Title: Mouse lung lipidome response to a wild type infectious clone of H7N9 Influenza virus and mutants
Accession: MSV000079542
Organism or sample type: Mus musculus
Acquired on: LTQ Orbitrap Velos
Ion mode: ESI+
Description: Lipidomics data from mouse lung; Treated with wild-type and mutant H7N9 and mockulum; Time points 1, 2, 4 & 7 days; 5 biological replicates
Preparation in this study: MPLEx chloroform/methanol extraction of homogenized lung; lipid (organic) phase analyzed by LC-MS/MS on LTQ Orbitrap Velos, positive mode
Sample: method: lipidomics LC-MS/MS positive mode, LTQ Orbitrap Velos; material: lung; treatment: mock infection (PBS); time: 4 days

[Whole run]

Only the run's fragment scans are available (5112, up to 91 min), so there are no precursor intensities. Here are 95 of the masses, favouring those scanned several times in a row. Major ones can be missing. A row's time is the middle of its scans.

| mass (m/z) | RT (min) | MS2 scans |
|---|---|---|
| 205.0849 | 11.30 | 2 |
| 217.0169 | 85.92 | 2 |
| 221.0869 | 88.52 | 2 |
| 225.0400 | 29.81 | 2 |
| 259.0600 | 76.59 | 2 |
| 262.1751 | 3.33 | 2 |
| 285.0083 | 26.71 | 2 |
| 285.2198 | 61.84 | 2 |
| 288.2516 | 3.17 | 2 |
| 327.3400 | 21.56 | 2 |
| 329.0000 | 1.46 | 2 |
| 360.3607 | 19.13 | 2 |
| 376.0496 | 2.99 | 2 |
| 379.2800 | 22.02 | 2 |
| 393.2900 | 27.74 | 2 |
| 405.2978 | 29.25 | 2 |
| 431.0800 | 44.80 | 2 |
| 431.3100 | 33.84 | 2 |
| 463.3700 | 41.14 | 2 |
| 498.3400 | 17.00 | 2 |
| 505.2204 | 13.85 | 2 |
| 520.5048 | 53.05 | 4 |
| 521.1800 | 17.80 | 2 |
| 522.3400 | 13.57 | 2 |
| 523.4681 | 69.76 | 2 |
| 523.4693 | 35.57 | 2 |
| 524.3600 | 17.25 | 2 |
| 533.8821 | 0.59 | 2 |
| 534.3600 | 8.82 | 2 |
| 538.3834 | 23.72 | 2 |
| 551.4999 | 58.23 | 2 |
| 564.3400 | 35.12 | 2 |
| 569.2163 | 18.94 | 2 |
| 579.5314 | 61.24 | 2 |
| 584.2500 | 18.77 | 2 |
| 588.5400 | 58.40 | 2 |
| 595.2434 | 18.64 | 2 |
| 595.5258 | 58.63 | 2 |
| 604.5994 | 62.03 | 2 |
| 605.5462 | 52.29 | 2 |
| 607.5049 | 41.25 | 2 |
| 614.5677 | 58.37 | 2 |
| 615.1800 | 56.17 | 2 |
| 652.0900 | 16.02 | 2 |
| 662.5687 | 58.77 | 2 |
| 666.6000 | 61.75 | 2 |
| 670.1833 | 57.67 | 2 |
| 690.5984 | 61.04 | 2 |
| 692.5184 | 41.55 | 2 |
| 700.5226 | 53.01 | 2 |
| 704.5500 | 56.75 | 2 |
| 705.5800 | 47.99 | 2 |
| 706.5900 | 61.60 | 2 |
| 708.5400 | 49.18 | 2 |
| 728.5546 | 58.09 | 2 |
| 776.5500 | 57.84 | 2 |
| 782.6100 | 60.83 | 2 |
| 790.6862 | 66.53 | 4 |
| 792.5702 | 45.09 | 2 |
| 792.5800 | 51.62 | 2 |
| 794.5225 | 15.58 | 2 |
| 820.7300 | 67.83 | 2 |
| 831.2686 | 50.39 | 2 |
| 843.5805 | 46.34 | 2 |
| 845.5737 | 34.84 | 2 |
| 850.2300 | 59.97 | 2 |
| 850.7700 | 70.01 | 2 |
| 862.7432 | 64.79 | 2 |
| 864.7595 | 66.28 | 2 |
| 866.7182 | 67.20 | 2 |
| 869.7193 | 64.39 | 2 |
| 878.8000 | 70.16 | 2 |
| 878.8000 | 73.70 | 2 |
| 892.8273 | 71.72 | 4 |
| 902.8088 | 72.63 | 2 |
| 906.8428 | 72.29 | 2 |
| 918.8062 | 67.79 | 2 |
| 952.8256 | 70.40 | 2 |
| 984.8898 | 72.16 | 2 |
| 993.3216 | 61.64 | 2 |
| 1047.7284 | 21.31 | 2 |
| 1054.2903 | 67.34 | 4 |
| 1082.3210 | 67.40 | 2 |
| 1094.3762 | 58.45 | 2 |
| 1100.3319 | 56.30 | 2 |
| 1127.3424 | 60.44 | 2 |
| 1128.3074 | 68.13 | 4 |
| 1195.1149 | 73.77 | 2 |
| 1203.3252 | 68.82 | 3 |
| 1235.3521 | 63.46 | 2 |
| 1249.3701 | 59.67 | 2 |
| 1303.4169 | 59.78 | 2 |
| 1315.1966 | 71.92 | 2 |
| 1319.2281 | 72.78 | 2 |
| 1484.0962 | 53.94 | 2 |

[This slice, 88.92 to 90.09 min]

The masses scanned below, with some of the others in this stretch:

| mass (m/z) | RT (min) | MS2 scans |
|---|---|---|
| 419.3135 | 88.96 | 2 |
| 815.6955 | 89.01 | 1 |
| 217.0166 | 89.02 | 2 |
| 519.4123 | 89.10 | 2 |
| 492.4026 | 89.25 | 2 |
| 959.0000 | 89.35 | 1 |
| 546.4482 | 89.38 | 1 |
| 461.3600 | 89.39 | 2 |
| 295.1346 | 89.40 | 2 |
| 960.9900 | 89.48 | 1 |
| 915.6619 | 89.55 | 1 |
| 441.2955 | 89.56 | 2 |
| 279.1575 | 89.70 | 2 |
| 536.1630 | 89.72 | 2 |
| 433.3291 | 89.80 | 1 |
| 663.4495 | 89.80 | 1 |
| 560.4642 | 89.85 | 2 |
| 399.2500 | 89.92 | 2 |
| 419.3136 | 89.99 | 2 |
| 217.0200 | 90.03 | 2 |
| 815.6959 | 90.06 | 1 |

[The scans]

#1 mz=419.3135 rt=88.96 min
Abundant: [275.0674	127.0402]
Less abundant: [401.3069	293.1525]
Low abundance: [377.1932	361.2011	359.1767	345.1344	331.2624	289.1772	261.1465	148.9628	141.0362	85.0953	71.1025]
Tentative composition C26H43O4+. Much of the strong signal is not assigned to this ion.

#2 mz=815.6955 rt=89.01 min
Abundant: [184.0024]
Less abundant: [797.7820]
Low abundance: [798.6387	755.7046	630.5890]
Tentative composition C47H96N2O6P+. A better scan would help confirm this.

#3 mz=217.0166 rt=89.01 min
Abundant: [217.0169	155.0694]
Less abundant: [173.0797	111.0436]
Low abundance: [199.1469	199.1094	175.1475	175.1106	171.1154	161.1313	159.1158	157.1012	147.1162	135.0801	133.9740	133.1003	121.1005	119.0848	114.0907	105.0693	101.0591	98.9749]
Fragments with one fitting formula: 111.0436 C6H7O2+.

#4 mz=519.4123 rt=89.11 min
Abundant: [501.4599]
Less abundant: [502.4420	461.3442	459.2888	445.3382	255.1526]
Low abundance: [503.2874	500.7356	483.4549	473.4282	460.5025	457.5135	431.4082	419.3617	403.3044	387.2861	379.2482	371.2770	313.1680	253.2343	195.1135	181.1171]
Tentative composition C31H55N2O4+. A better scan would help confirm this. Much of the strong signal is not assigned to this ion.

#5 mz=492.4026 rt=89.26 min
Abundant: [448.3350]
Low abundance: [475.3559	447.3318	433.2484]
Tentative composition C30H54NO4+. A better scan would help confirm this. Much of the strong signal is not assigned to this ion.

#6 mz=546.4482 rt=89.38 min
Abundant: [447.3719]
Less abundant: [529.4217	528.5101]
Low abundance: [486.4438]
Tentative composition C34H60NO4+. A better scan would help confirm this.

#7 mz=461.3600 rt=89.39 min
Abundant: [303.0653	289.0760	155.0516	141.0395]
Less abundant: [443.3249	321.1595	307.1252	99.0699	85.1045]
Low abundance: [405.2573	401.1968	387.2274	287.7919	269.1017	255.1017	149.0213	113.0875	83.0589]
The ion is C29H49O4+. A better scan would help confirm this. Much of the strong signal is not assigned to this ion.

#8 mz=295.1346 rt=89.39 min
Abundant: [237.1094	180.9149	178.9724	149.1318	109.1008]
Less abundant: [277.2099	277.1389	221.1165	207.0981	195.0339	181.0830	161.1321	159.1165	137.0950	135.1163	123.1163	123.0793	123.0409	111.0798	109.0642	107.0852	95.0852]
Reads as siloxane background ion. A better scan would help confirm this. (p = 0.93)

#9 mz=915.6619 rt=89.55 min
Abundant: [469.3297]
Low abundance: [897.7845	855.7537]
Tentative composition C56H92NaO8+. (p = 0.52).
Assigned peaks: 469.3297 C30H45O4+

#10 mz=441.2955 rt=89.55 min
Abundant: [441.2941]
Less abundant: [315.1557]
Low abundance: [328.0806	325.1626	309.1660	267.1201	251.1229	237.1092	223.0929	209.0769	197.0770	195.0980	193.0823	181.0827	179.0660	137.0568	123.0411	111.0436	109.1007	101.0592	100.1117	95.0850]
Tentative composition C26H42NaO4+. (p = 0.66).
Assigned peaks: 95.0850 C7H11+ | 101.0592 C5H9O2+ | 109.1007 C8H13+ | 111.0436 C6H7O2+ | 123.0411 C5H8NaO2+ | 137.0568 C6H10NaO2+ | 181.0827 C8H14NaO3+ | 193.0823 C9H14NaO3+ | 195.0980 C9H16NaO3+ | 197.0770 C8H14NaO4+ | 209.0769 C9H14NaO4+ | 223.0929 C10H16NaO4+ | 237.1092 C11H18NaO4+ | 315.1557 C17H24NaO4+ loss of C9H18 | 441.2941 C26H42NaO4+ precursor
Ranked candidates for C26H42O4 [M+Na]+: Diisononyl phthalate, CC(C)CCCCCCOC(=O)c1ccccc1C(=O)OCCCCCCC(C)C, p=28% | Bis(3,5,5-trimethylhexyl) phthalate, CC(CCOC(=O)c1ccccc1C(=O)OCCC(C)CC(C)(C)C)CC(C)(C)C, p=4% | none of these, p=68%

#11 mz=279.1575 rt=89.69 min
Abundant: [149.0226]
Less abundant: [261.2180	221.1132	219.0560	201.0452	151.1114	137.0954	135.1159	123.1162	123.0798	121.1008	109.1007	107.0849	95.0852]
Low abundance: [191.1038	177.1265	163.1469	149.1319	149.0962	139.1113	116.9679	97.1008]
Ion C16H23O4+, likely [M+H]+ of C16H22O4; structure open. (p = 0.84). Likely class: Benzene and substituted derivatives.
Assigned peaks: 95.0852 C7H11+ loss of C9H12O4 | 97.1008 C7H13+ loss of C9H10O4 | 107.0849 C8H11+ loss of C8H12O4 | 109.1007 C8H13+ loss of C8H10O4 | 121.1008 C9H13+ loss of C7H10O4 | 123.0798 C8H11O+ loss of C8H12O3 | 123.1162 C9H15+ loss of C7H8O4 | 135.1159 C10H15+ loss of C6H8O4 | 137.0954 C9H13O+ loss of C7H10O3 | 139.1113 C9H15O+ loss of C7H8O3 | 149.0226 C8H5O3+ loss of C8H18O | 149.0962 C10H13O+ loss of C6H10O3 | 149.1319 C11H17+ loss of C5H6O4 | 151.1114 C10H15O+ loss of C6H8O3 | 163.1469 C12H19+ loss of C4H4O4 | 177.1265 C12H17O+ loss of C4H6O3

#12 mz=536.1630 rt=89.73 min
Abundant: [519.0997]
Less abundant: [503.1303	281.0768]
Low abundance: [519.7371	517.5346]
Reads as siloxane background ion. A better scan would help confirm this. (p = 0.93)

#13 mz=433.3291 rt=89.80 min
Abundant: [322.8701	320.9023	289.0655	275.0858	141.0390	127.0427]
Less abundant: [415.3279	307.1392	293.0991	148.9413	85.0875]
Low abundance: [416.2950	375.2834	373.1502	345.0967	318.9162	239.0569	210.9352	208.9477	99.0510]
Tentative composition C27H45O4+. A better scan would help confirm this. Much of the strong signal is not assigned to this ion.

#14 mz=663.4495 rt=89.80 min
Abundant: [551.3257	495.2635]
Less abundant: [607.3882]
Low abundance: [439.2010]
[M+H]+ of C42H63O4P, probably Tris(2,4-di-tert-butylphenyl)phosphate, CC(C)(C)c1ccc(OP(=O)(Oc2ccc(C(C)(C)C)cc2C(C)(C)C)Oc2ccc(C(C)(C)C)cc2C(C)(C)C)c(C(C)(C)C)c1. (p = 0.80). Likely class: Organic phosphoric acids and derivatives.
Assigned peaks: 439.2010 C26H32O4P+ | 495.2635 C30H40O4P+ loss of C12H24 | 551.3257 C34H48O4P+ loss of C8H16 | 607.3882 C38H56O4P+ loss of C4H8
Ranked candidates for C42H63O4P [M+H]+: Tris(2,4-di-tert-butylphenyl)phosphate, CC(C)(C)c1ccc(OP(=O)(Oc2ccc(C(C)(C)C)cc2C(C)(C)C)Oc2ccc(C(C)(C)C)cc2C(C)(C)C)c(C(C)(C)C)c1, p=80% | tris(3,5-ditert-butylphenyl) phosphate, CC(C)(C)c1cc(OP(=O)(Oc2cc(C(C)(C)C)cc(C(C)(C)C)c2)Oc2cc(C(C)(C)C)cc(C(C)(C)C)c2)cc(C(C)(C)C)c1, p=4% | none of these, p=16%

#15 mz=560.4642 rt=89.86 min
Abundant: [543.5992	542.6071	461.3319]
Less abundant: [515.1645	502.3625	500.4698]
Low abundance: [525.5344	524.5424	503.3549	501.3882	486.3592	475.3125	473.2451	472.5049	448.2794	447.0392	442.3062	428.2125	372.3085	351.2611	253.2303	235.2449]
Tentative composition C35H62NO4+. A better scan would help confirm this. Much of the strong signal is not assigned to this ion.

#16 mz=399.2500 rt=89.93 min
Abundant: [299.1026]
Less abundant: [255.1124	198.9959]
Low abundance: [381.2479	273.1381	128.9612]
The ion is C18H40O7P+. A better scan would help confirm this. Much of the strong signal is not assigned to this ion.

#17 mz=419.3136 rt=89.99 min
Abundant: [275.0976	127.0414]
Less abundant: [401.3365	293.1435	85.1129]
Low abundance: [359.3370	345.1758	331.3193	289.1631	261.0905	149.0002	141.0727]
Tentative composition C26H43O4+. Another ion of the same compound would help confirm this. Much of the strong signal is not assigned to this ion.

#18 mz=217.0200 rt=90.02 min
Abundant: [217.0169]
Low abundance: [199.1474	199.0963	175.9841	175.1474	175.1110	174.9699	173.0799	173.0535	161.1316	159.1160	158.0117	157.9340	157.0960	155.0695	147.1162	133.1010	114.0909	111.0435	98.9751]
Unknown.

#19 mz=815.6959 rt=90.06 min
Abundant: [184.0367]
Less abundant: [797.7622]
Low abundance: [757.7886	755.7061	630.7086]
Tentative composition C47H96N2O6P+. (p = 0.78).
Assigned peaks: 184.0367 C4H11NO5P+

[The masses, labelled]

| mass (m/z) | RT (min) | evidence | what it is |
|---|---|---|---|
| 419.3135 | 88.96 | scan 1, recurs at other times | tentatively C26H43O4+ (the spectrum may be mixed) (perhaps background, or a peak's tail) |
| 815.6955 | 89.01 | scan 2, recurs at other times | tentatively C47H96N2O6P+ (perhaps background, or a peak's tail) |
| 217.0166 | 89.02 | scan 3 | unassigned |
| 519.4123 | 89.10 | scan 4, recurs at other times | tentatively C31H55N2O4+ (the spectrum may be mixed) (perhaps background, or a peak's tail) |
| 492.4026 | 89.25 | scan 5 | tentatively C30H54NO4+ (the spectrum may be mixed) |
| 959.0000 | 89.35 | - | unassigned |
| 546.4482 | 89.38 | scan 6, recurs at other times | tentatively C34H60NO4+ (perhaps background, or a peak's tail) |
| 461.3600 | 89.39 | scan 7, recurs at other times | probably C29H49O4+ (the spectrum may be mixed) (perhaps background, or a peak's tail) |
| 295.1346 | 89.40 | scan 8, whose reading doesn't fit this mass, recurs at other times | unassigned (perhaps background, or a peak's tail) |
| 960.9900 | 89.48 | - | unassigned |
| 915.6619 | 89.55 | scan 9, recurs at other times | tentatively C56H92NaO8+ (perhaps background, or a peak's tail) |
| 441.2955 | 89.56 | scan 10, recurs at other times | tentatively C26H42NaO4+ (perhaps background, or a peak's tail) |
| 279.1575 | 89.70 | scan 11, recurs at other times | probably C16H22O4 [M+H]+ (perhaps background, or a peak's tail) |
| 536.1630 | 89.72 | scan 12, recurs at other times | probably a siloxane background ion (perhaps background, or a peak's tail) |
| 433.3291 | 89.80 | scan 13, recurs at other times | tentatively C27H45O4+ (the spectrum may be mixed) (perhaps background, or a peak's tail) |
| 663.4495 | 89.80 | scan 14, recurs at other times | likely Tris(2,4-di-tert-butylphenyl)phosphate, C42H63O4P [M+H]+, usually a lab contaminant (perhaps background, or a peak's tail) |
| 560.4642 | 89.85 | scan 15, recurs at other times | tentatively C35H62NO4+ (the spectrum may be mixed) (perhaps background, or a peak's tail) |
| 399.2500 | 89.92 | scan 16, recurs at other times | probably C18H40O7P+ (the spectrum may be mixed) (perhaps background, or a peak's tail) |
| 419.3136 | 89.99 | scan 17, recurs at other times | tentatively C26H43O4+ (the spectrum may be mixed) (perhaps background, or a peak's tail) |
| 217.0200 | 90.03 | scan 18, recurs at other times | unassigned (perhaps background, or a peak's tail) |
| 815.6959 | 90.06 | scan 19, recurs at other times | tentatively C47H96N2O6P+ (perhaps background, or a peak's tail) |